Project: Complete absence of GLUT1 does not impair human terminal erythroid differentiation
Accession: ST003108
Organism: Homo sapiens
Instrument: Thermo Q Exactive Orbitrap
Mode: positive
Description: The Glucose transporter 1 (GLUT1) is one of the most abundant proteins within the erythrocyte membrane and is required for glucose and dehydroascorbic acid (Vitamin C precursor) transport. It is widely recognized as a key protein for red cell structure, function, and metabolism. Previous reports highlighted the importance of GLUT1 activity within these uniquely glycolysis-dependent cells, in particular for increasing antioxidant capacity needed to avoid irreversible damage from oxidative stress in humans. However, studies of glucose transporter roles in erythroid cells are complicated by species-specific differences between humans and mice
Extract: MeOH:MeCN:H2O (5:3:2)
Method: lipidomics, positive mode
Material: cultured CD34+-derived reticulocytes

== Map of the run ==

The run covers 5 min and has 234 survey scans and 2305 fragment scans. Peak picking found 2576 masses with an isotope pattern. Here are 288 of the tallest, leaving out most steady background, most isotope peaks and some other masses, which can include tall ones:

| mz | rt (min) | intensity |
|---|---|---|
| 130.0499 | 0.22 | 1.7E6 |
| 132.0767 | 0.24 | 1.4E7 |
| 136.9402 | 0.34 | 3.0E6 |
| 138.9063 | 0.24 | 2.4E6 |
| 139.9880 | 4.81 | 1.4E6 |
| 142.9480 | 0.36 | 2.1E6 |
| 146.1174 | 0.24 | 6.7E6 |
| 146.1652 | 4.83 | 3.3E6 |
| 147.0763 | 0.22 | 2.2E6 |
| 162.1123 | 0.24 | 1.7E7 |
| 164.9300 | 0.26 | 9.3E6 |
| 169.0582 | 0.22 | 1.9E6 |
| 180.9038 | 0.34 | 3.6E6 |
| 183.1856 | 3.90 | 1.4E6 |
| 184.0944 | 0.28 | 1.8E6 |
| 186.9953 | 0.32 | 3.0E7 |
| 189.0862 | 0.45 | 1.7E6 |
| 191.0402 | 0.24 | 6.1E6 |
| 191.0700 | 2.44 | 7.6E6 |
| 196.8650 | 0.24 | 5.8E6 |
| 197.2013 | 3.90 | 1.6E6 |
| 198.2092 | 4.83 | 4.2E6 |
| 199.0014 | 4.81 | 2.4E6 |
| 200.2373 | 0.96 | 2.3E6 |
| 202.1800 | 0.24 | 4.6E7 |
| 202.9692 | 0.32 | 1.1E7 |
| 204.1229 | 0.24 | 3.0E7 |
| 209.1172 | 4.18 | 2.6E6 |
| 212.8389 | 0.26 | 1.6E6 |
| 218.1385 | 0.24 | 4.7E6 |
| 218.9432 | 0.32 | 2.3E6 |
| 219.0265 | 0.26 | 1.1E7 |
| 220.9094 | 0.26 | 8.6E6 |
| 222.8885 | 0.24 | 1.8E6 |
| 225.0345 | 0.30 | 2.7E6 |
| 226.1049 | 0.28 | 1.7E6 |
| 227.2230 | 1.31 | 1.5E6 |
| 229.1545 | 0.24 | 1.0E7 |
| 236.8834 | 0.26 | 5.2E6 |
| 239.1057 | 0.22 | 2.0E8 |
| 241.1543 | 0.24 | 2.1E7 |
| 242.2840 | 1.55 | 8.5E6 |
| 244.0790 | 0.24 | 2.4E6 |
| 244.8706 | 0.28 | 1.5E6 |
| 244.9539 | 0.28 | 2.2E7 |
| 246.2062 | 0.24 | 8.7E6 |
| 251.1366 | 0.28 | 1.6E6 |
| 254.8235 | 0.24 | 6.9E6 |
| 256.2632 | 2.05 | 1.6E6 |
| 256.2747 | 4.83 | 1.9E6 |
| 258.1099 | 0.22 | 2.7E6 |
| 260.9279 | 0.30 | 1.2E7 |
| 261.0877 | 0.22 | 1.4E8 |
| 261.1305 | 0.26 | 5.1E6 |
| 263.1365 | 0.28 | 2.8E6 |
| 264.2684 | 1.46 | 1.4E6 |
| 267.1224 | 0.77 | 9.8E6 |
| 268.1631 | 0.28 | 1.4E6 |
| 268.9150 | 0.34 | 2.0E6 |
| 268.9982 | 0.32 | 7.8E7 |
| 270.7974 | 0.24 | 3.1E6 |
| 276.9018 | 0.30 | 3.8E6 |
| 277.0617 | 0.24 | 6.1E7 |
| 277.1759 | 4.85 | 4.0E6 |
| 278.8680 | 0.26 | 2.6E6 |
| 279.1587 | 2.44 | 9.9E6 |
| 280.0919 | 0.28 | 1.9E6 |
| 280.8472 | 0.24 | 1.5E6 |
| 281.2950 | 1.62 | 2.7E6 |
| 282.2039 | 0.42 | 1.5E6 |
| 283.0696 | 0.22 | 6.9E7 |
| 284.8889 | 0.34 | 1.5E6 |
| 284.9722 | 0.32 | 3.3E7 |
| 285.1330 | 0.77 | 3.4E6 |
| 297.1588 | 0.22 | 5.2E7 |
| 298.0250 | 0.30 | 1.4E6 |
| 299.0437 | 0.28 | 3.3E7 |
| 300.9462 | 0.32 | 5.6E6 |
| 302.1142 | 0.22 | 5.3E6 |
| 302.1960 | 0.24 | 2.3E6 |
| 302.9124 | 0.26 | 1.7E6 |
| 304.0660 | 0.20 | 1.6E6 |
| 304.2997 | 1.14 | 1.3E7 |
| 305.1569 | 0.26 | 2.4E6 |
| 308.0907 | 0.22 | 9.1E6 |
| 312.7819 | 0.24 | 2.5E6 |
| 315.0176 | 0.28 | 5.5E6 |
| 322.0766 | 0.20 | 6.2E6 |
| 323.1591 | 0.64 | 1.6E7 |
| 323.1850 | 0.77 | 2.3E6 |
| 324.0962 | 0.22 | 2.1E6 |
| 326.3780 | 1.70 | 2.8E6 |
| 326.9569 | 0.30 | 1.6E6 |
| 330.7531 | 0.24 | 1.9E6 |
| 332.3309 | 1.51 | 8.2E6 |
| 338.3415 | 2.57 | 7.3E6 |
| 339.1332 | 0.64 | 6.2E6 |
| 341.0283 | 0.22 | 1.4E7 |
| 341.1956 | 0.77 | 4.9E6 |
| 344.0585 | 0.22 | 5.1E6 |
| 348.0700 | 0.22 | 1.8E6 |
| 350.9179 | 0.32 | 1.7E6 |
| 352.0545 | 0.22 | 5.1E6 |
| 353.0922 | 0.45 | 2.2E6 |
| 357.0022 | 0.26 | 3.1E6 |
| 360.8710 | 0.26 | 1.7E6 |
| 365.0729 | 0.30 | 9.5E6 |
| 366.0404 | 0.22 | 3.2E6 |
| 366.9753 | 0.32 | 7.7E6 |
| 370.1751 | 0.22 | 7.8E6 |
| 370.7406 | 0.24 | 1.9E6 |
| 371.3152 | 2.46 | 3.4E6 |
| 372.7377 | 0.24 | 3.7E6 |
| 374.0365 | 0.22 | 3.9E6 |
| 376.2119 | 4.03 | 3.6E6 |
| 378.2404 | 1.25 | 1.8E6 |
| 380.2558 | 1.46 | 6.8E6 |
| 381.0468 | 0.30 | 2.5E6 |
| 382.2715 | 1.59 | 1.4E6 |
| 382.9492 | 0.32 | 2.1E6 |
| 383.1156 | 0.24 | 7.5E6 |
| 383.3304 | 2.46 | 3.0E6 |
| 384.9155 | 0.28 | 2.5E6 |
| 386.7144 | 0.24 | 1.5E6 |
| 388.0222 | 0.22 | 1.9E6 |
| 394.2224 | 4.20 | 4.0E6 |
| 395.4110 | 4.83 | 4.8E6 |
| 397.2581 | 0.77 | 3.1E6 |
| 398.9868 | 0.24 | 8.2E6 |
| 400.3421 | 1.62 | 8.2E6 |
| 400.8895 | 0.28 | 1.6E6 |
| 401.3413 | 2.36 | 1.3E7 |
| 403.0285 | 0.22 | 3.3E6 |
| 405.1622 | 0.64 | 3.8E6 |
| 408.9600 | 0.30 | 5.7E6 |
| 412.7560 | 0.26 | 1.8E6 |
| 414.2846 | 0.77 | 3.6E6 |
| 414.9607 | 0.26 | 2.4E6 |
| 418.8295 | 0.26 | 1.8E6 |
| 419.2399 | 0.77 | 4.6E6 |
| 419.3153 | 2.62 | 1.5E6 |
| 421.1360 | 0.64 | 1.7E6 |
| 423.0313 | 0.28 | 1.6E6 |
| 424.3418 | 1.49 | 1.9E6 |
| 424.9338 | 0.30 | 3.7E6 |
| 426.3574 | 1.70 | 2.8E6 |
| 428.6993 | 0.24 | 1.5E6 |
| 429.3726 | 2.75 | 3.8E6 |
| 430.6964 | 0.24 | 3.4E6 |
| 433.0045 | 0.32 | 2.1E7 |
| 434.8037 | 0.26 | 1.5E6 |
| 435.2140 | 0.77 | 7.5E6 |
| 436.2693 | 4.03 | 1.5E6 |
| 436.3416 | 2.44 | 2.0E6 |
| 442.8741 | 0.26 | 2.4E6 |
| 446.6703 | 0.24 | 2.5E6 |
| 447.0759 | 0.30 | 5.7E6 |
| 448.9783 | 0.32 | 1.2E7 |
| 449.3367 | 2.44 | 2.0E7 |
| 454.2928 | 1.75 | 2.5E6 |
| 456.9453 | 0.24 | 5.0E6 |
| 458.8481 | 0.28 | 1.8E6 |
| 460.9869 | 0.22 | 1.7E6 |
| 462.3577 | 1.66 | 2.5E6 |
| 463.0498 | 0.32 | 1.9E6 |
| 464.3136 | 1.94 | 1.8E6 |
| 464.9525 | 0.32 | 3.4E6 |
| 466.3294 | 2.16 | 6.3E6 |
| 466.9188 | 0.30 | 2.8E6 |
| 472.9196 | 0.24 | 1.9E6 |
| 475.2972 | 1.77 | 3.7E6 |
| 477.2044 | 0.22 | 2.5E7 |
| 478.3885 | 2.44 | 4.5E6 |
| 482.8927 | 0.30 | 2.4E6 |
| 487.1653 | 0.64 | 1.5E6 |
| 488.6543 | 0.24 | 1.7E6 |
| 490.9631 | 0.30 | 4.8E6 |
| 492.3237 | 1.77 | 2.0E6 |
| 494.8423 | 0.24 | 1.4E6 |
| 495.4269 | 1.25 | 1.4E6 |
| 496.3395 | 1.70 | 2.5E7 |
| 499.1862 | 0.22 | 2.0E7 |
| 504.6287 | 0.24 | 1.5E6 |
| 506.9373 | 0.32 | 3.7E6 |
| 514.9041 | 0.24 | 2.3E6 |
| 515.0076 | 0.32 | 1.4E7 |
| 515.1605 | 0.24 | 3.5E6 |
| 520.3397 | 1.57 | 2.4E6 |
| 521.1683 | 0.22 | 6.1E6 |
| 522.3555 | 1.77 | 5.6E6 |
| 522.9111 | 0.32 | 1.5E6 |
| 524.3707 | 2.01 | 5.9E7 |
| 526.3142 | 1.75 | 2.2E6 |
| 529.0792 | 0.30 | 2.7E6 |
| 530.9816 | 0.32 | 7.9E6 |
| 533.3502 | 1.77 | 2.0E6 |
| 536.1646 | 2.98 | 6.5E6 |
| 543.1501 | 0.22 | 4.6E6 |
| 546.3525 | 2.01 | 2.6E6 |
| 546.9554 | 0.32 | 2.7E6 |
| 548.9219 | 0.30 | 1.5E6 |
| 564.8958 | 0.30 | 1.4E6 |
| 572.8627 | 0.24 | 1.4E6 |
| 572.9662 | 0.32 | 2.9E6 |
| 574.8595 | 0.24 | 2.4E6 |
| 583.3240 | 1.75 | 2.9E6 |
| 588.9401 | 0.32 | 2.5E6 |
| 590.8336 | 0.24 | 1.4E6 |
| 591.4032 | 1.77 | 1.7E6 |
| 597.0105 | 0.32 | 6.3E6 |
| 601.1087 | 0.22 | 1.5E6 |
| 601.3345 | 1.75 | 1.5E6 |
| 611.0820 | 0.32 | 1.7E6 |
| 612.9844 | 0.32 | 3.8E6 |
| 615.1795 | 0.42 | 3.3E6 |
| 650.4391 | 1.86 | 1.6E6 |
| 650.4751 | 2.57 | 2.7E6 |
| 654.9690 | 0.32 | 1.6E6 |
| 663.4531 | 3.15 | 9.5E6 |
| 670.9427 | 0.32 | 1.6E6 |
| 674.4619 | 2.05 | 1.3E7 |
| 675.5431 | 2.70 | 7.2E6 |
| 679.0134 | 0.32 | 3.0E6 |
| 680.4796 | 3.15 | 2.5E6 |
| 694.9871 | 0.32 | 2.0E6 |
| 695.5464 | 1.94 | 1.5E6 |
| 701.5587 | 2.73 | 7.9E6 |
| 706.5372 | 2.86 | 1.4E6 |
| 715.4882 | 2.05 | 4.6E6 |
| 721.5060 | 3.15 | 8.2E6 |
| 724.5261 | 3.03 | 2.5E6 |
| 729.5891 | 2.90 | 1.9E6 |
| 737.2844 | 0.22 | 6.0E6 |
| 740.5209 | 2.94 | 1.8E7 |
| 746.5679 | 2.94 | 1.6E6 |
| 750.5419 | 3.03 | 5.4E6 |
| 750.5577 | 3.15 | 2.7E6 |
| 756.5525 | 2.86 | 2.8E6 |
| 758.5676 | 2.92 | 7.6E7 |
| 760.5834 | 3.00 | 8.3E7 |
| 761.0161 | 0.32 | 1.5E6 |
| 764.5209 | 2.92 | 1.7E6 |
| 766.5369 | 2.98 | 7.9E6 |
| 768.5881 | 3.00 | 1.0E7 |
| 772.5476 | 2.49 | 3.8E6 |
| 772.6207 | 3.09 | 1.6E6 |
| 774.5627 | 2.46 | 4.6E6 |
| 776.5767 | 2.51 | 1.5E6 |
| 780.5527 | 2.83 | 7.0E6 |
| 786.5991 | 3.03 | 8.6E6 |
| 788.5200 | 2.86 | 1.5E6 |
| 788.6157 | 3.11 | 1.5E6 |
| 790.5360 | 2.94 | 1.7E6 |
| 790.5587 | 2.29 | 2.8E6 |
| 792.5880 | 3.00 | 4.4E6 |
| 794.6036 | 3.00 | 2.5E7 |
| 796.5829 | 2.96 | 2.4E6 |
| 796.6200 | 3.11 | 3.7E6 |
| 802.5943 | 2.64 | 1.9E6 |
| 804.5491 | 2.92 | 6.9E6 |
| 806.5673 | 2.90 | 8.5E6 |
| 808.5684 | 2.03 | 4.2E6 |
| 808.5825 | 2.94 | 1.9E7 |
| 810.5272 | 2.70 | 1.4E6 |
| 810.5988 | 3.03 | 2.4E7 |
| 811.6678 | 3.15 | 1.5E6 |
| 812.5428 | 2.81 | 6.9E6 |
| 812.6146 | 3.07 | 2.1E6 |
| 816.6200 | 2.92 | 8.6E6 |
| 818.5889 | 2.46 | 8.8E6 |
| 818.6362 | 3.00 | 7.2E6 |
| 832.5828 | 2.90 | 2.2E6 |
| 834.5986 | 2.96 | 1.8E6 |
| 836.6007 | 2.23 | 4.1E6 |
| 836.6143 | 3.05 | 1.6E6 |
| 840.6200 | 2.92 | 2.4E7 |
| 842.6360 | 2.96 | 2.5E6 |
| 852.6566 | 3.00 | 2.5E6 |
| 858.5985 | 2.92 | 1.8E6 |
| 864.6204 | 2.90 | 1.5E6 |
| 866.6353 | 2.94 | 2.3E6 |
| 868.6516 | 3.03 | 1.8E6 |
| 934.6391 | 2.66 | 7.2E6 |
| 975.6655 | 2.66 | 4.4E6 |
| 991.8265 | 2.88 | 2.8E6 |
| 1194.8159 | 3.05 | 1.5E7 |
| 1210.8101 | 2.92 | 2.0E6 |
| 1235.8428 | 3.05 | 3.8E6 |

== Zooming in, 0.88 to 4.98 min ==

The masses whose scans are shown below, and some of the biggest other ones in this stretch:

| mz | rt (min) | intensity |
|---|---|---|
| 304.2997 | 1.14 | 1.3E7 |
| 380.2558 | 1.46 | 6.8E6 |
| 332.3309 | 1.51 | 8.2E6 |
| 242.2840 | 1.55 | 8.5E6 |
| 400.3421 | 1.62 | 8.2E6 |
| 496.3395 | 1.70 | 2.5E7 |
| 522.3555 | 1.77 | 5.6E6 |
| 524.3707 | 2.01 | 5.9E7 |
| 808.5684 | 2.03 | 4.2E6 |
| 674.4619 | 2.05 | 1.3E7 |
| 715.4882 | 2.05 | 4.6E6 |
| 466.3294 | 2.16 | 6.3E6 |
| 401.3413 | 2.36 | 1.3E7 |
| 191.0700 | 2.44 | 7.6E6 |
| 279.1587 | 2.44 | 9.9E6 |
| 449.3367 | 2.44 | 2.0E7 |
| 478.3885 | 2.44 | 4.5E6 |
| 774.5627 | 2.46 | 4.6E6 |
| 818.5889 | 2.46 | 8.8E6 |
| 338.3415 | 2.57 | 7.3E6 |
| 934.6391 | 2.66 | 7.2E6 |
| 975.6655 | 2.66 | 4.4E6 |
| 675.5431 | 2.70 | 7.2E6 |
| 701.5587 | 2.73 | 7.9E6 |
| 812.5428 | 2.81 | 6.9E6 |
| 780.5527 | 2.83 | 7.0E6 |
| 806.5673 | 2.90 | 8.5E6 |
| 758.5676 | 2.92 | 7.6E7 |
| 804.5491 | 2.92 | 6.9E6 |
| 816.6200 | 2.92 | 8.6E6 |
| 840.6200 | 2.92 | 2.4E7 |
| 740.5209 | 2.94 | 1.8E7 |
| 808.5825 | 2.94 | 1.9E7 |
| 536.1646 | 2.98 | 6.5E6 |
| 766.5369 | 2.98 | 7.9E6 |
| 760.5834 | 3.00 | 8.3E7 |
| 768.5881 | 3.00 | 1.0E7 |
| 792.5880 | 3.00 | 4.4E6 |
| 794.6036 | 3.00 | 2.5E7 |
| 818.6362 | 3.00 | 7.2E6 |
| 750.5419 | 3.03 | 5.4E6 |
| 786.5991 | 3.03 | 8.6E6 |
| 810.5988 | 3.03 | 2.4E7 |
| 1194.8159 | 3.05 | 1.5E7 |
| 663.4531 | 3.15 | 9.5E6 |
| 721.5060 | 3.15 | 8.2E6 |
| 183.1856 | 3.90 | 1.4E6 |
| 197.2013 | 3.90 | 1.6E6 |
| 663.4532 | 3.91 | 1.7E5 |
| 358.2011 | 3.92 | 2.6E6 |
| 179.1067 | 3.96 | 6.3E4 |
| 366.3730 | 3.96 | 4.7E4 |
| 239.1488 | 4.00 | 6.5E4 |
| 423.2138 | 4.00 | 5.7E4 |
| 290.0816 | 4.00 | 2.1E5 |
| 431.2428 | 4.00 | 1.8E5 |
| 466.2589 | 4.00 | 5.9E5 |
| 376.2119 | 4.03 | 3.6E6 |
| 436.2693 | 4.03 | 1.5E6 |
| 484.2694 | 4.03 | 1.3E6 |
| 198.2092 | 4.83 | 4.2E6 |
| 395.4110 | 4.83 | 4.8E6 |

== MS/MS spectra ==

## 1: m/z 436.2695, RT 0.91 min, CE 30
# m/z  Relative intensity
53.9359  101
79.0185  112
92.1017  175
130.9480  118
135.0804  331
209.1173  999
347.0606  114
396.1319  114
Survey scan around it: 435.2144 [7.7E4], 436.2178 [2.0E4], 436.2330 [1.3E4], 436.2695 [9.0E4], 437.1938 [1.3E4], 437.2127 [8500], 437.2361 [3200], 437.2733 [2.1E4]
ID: [M+NH4]+ of C24H34O6, probably CC(C)OCC(O)COc1ccc(C(C)(C)c2ccc(OCC(O)CO)cc2)cc1. Likely class: Benzene and substituted derivatives.
Possible structures for C24H34O6 [M+NH4]+ (probability): CC(C)OCC(O)COc1ccc(C(C)(C)c2ccc(OCC(O)CO)cc2)cc1 75%; not listed 25%
Assigned peaks: 209.1173 C12H17O3+; 135.0804 C9H11O+; 79.0185 C5H3O+

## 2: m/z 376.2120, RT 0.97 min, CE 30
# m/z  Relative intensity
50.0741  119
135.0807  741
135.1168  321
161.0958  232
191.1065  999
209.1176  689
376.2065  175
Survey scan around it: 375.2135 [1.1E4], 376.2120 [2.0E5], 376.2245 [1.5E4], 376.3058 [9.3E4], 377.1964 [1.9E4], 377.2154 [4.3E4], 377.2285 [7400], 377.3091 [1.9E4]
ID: [M+NH4]+ of C21H26O5, probably Bisphenol A (2,3-dihydroxypropyl) glycidyl ether, CC(C)(c1ccc(OCC(O)CO)cc1)c1ccc(OCC2CO2)cc1. Likely class: Benzene and substituted derivatives.
Possible structures for C21H26O5 [M+NH4]+ (probability): Bisphenol A (2,3-dihydroxypropyl) glycidyl ether, CC(C)(c1ccc(OCC(O)CO)cc1)c1ccc(OCC2CO2)cc1 87%; not listed 13%
Assigned peaks: 209.1176 C12H17O3+; 191.1065 C12H15O2+; 161.0958 C11H13O+; 135.1168 C10H15+; 135.0807 C9H11O+

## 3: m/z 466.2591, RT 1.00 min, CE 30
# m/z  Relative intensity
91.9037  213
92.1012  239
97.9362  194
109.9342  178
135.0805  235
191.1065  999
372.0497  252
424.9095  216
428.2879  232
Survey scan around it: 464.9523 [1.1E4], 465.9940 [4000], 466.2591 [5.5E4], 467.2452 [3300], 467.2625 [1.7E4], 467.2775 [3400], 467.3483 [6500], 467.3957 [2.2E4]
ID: Composition C28H36NO5+; not identified further. This scan alone may not settle the call. Some main peaks are unassigned, so the spectrum may be mixed.

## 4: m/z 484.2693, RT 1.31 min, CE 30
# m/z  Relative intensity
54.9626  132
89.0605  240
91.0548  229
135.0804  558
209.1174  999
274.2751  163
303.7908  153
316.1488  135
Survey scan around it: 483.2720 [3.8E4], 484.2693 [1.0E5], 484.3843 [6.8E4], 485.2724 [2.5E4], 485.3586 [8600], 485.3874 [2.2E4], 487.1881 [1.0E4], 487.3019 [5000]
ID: Ion C28H38NO6+, likely [M+NH4]+ of C28H34O6; structure open. Likely class: Benzene and substituted derivatives.
Possible structures for C28H34O6 [M+NH4]+ (probability): CC(C)(c1ccc(OCC(O)CO)cc1)c1ccc(OCC(O)COCc2ccccc2)cc1 (in silico) 22%; not listed 78%
Assigned peaks: 209.1174 C12H17O3+; 135.0804 C9H11O+; 91.0548 C7H7+

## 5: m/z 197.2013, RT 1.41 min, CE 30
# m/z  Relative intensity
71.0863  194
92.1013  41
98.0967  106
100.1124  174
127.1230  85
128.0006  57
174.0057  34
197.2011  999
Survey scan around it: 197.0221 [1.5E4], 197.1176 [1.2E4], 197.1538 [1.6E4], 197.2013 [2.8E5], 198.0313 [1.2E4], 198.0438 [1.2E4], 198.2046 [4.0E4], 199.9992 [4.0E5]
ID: Composition C12H25N2+; not identified further.
Assigned peaks: 197.2011 precursor; 127.1230 C7H15N2+ (loss of C5H10); 100.1124 C6H14N+ (loss of C6H11N); 98.0967 C6H12N+ (loss of C6H13N); 71.0863 C5H11+

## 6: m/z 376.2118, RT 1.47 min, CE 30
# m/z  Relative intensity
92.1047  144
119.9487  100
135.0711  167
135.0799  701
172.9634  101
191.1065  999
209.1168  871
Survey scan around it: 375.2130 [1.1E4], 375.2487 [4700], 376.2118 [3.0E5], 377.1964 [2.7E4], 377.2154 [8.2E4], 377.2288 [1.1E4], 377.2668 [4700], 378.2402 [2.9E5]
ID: Composition C21H30NO5+; not identified further. This ion alone may not settle the call.
Assigned peaks: 191.1065 C12H15O2+; 135.0799 C9H11O+

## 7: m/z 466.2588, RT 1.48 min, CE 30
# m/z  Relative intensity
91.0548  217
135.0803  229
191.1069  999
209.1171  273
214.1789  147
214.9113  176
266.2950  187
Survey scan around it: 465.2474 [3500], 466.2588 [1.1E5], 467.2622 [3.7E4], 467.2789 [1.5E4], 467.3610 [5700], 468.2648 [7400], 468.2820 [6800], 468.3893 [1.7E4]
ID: Ion C28H36NO5+, likely [M+NH4]+ of C28H32O5; structure open. Likely class: Benzene and substituted derivatives.
Possible structures for C28H32O5 [M+NH4]+ (probability): CC(C)(c1ccc(OCC(O)COCc2ccccc2)cc1)c1ccc(OCC2CO2)cc1 (in silico) 19%; not listed 81%
Assigned peaks: 209.1171 C12H17O3+; 191.1069 C12H15O2+; 135.0803 C9H11O+; 91.0548 C7H7+

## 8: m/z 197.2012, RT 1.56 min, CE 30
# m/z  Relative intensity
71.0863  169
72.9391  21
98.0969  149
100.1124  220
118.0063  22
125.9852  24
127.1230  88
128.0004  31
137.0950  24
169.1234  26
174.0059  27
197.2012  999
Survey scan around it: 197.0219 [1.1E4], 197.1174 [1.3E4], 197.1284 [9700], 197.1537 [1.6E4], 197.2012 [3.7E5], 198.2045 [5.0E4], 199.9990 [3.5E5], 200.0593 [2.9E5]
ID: Composition C12H25N2+; not identified further.
Assigned peaks: 197.2012 precursor; 127.1230 C7H15N2+ (loss of C5H10); 100.1124 C6H14N+ (loss of C6H11N); 98.0969 C6H12N+ (loss of C6H13N); 71.0863 C5H11+

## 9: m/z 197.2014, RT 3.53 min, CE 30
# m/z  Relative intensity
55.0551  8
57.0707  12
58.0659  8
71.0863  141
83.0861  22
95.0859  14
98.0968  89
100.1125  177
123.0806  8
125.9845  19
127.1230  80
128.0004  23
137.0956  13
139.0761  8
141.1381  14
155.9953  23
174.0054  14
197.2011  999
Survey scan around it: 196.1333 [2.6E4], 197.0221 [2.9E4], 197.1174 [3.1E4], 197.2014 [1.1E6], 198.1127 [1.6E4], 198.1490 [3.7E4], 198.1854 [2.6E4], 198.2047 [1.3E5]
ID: Composition C12H25N2+; not identified further.
Assigned peaks: 197.2011 precursor; 141.1381 C8H17N2+ (loss of C4H8); 127.1230 C7H15N2+ (loss of C5H10); 100.1125 C6H14N+ (loss of C6H11N); 98.0968 C6H12N+ (loss of C6H13N); 95.0859 C7H11+; 83.0861 C6H11+; 71.0863 C5H11+; 58.0659 C3H8N+; 57.0707 C4H9+; 55.0551 C4H7+

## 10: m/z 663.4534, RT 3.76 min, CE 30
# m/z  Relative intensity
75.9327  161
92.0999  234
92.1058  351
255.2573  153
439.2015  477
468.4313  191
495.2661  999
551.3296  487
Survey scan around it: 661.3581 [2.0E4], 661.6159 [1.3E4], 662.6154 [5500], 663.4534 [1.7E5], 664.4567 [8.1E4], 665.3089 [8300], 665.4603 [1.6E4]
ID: Tentatively Tris(2,4-di-tert-butylphenyl)phosphate, CC(C)(C)c1ccc(OP(=O)(Oc2ccc(C(C)(C)C)cc2C(C)(C)C)Oc2ccc(C(C)(C)C)cc2C(C)(C)C)c(C(C)(C)C)c1 (C42H63O4P, [M+H]+).

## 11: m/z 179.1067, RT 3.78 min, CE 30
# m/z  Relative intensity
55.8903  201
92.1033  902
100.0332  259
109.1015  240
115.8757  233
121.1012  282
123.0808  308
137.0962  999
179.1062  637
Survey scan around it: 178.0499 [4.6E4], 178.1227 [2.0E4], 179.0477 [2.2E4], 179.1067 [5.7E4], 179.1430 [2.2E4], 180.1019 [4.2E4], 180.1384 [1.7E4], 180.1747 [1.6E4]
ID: Composition C11H15O2+; not identified further.
Possible structures for C11H14O2 [M+H]+ (probability): spiro[1,3-dioxole-2,4'-tricyclo[5.2.0.02,5]nonane], C1=COC2(CC3C4CCC4CC32)O1 14%; not listed 86%
Assigned peaks: 179.1062 precursor; 137.0962 C9H13O+ (loss of C2H2O); 123.0808 C8H11O+ (loss of C3H4O); 121.1012 C9H13+ (loss of C2H2O2); 109.1015 C8H13+ (loss of C3H2O2)

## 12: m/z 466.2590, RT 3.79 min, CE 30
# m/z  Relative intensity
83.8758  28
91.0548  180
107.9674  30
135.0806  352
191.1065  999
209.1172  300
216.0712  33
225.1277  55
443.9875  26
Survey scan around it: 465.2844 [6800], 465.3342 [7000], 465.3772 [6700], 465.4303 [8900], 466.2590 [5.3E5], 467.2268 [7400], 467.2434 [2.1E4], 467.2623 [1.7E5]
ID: Ion C28H36NO5+, likely [M+NH4]+ of C28H32O5; structure open. Likely class: Benzene and substituted derivatives.
Possible structures for C28H32O5 [M+NH4]+ (probability): CC(C)(c1ccc(OCC(O)COCc2ccccc2)cc1)c1ccc(OCC2CO2)cc1 (in silico) 19%; not listed 81%
Assigned peaks: 225.1277 C16H17O+; 209.1172 C12H17O3+; 191.1065 C12H15O2+; 135.0806 C9H11O+; 91.0548 C7H7+

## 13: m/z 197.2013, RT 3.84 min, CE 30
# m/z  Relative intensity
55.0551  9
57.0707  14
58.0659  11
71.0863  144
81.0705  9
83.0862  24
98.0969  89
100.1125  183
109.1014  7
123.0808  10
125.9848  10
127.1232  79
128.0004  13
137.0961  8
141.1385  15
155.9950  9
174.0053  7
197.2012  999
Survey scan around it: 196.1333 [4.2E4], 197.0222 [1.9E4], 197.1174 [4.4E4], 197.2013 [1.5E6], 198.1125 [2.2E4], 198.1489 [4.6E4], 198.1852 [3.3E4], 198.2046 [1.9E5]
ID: Composition C12H25N2+; not identified further.
Assigned peaks: 197.2012 precursor; 141.1385 C8H17N2+ (loss of C4H8); 127.1232 C7H15N2+ (loss of C5H10); 100.1125 C6H14N+ (loss of C6H11N); 98.0969 C6H12N+ (loss of C6H13N); 83.0862 C6H11+; 81.0705 C6H9+; 71.0863 C5H11+; 58.0659 C3H8N+; 57.0707 C4H9+; 55.0551 C4H7+

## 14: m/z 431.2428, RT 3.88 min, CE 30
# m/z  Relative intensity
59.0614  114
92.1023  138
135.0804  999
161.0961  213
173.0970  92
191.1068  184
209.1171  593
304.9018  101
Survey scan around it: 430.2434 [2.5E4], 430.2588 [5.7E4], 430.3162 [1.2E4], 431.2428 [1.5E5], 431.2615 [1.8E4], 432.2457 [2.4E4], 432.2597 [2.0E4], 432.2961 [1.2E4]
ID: Ion C25H35O6+, likely [M+H]+ of C25H34O6; structure open. Likely class: Benzene and substituted derivatives.
Assigned peaks: 209.1171 C12H17O3+; 191.1068 C12H15O2+; 173.0970 C12H13O+; 161.0961 C11H13O+; 135.0804 C9H11O+

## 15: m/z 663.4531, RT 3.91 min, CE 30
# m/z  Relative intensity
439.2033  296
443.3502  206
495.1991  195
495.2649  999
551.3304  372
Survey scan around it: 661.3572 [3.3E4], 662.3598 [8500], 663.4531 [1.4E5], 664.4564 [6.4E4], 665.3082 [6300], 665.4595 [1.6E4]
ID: Composition C42H64O4P+; not identified further. This scan alone may not settle the call.

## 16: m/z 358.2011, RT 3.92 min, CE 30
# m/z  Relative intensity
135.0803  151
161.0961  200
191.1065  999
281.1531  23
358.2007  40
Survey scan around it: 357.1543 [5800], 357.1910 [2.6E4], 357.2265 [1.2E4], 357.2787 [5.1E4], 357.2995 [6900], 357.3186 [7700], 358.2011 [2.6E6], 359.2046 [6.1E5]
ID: Composition C21H28NO4+; not identified further. Likely class: Benzene and substituted derivatives.
Assigned peaks: 358.2007 precursor; 191.1065 C12H15O2+; 161.0961 C11H13O+; 135.0803 C9H11O+

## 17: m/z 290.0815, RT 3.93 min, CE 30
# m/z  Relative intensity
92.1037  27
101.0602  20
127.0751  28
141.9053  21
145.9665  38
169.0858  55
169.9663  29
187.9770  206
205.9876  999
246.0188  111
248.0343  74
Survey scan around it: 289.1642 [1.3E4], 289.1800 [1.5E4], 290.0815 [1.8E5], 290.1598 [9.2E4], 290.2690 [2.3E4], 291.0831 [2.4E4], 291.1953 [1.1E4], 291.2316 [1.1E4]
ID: Ranked ion formulas (unconfirmed): C10H16N3O5S+, score 0.08. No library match.

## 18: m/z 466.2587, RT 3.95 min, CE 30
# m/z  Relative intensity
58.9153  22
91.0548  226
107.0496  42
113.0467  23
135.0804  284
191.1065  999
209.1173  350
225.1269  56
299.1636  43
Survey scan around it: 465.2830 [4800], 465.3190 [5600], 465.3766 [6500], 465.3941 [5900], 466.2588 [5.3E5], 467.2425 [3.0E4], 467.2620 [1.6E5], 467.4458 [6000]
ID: Ion C28H36NO5+, likely [M+NH4]+ of C28H32O5; structure open. Likely class: Benzene and substituted derivatives.
Possible structures for C28H32O5 [M+NH4]+ (probability): CC(C)(c1ccc(OCC(O)COCc2ccccc2)cc1)c1ccc(OCC2CO2)cc1 (in silico) 19%; not listed 81%
Assigned peaks: 209.1173 C12H17O3+; 191.1065 C12H15O2+; 135.0804 C9H11O+; 107.0496 C7H7O+; 91.0548 C7H7+

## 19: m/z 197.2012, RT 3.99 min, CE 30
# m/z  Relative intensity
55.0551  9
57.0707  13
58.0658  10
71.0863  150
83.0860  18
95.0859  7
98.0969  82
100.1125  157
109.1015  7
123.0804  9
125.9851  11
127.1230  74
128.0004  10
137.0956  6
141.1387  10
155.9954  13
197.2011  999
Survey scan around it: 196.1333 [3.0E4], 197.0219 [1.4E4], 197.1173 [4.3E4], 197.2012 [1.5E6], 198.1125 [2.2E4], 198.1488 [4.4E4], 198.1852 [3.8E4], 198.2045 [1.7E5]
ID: Composition C12H25N2+; not identified further.
Assigned peaks: 197.2011 precursor; 141.1387 C8H17N2+ (loss of C4H8); 127.1230 C7H15N2+ (loss of C5H10); 109.1015 C8H13+ (loss of C4H12N2); 100.1125 C6H14N+ (loss of C6H11N); 98.0969 C6H12N+ (loss of C6H13N); 95.0859 C7H11+; 83.0860 C6H11+; 71.0863 C5H11+; 58.0658 C3H8N+; 57.0707 C4H9+; 55.0551 C4H7+

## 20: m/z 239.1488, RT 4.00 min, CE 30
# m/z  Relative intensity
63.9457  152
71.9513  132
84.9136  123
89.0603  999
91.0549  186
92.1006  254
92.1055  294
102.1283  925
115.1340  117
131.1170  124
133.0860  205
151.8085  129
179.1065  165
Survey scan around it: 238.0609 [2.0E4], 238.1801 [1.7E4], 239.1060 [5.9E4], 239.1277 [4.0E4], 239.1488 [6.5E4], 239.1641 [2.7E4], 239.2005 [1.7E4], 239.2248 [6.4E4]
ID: Tentatively pentaethylene glycol, OCCOCCOCCOCCOCCO or a related isomer (C10H22O6, [M+H]+). The spectrum may be mixed.

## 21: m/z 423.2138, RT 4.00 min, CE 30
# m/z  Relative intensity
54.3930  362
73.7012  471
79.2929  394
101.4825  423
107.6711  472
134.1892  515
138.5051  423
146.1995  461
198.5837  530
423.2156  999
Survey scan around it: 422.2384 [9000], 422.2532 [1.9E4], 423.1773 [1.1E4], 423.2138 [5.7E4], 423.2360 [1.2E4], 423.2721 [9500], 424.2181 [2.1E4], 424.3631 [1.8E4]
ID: Composition C24H32NaO5+; not identified further. This ion alone may not settle the call. Some main peaks are unassigned, so the spectrum may be mixed. The spectrum may be mixed.

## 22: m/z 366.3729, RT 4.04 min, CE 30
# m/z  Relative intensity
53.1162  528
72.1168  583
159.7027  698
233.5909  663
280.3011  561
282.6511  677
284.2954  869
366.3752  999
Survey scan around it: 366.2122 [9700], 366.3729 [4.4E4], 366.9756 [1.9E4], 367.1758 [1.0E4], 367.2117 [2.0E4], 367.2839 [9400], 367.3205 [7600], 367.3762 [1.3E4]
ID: Tentative composition C24H48NO+. This scan alone may not settle the call. Some main peaks are unassigned, so the spectrum may be mixed.

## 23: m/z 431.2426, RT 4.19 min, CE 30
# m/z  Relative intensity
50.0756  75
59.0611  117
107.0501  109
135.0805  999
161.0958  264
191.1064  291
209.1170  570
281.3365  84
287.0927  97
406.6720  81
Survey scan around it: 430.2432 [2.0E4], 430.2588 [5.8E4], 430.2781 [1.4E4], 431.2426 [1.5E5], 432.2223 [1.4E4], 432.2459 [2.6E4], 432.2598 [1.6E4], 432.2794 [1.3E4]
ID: Ion C25H35O6+, likely [M+H]+ of C25H34O6; structure open. Likely class: Benzene and substituted derivatives.
Assigned peaks: 287.0927 C16H15O5+; 209.1170 C12H17O3+; 191.1064 C12H15O2+; 161.0958 C11H13O+; 135.0805 C9H11O+; 107.0501 C7H7O+

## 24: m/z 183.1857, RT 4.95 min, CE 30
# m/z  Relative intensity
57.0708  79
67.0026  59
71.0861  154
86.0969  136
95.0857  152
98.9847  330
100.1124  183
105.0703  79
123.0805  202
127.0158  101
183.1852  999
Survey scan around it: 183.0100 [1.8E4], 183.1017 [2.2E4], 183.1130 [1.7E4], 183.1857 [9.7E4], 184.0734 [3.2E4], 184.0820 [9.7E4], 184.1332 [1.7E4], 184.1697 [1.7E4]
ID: Tentative composition C11H23N2+.

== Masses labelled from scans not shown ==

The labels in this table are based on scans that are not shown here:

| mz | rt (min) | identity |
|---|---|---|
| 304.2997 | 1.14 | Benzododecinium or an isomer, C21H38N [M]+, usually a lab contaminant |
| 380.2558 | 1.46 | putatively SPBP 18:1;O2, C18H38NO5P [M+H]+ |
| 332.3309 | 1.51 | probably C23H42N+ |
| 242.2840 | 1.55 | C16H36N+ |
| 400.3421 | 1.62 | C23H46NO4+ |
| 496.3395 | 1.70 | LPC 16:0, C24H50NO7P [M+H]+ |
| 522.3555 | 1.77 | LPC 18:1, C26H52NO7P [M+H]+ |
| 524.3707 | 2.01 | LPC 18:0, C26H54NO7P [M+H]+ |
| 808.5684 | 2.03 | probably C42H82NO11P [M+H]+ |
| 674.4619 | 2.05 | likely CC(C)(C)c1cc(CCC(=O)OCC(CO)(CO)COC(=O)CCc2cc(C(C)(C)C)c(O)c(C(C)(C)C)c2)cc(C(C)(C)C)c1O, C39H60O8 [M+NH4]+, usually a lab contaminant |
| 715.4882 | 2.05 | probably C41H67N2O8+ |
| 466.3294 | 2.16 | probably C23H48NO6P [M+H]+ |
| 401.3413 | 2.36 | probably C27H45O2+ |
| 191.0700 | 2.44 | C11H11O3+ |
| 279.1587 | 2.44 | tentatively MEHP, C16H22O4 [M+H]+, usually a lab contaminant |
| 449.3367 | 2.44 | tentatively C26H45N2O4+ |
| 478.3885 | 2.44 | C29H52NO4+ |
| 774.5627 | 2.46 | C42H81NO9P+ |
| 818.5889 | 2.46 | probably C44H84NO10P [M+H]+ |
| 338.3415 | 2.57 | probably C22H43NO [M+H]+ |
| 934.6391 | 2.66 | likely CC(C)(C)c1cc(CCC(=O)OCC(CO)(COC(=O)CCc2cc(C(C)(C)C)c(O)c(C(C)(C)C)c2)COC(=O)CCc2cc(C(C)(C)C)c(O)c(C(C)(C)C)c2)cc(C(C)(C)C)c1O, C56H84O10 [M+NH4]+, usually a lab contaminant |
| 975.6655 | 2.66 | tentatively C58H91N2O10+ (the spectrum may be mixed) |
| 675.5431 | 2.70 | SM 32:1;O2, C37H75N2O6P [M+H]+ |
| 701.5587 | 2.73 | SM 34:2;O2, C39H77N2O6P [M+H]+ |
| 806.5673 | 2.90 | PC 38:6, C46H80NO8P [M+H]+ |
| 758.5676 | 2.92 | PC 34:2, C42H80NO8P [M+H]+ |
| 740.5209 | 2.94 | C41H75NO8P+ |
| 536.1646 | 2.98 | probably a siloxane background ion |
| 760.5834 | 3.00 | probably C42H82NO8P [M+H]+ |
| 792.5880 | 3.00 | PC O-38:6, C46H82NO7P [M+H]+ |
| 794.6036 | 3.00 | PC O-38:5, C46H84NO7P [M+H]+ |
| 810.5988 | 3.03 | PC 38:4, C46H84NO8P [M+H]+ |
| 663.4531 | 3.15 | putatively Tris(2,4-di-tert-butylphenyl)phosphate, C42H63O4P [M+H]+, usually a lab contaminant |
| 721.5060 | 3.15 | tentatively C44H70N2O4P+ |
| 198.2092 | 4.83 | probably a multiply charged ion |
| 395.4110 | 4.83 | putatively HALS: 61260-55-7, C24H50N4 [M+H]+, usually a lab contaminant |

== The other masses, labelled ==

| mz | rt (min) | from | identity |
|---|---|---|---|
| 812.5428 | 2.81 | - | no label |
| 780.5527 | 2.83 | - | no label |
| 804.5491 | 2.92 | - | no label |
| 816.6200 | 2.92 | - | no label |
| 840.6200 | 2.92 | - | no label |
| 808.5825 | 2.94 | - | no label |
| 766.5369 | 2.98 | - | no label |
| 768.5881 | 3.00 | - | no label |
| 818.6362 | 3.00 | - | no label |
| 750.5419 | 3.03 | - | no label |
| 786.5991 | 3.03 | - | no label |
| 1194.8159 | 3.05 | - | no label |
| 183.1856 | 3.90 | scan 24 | tentatively C11H23N2+ |
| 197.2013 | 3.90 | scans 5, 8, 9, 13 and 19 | C12H25N2+ |
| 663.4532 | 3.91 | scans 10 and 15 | tentatively Tris(2,4-di-tert-butylphenyl)phosphate, C42H63O4P [M+H]+, usually a lab contaminant |
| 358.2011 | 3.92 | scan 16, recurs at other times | C21H28NO4+ (perhaps background, or a peak's tail) |
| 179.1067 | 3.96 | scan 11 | C11H15O2+ |
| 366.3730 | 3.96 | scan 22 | tentatively C24H48NO+ (the spectrum may be mixed) |
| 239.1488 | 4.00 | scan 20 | tentatively pentaethylene glycol or an isomer, C10H22O6 [M+H]+ (the spectrum may be mixed), usually a lab contaminant |
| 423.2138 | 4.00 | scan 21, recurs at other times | probably C24H32NaO5+ (the spectrum may be mixed) (perhaps background, or a peak's tail) |
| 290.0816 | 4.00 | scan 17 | no label |
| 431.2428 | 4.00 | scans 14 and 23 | probably C25H34O6 [M+H]+ |
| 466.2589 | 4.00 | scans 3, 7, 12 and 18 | probably C28H32O5 [M+NH4]+ |
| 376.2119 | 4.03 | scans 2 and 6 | likely Bisphenol A (2,3-dihydroxypropyl) glycidyl ether, C21H26O5 [M+NH4]+, usually a lab contaminant |
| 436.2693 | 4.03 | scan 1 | likely CC(C)OCC(O)COc1ccc(C(C)(C)c2ccc(OCC(O)CO)cc2)cc1, C24H34O6 [M+NH4]+, usually a lab contaminant |
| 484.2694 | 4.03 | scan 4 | probably C28H34O6 [M+NH4]+ |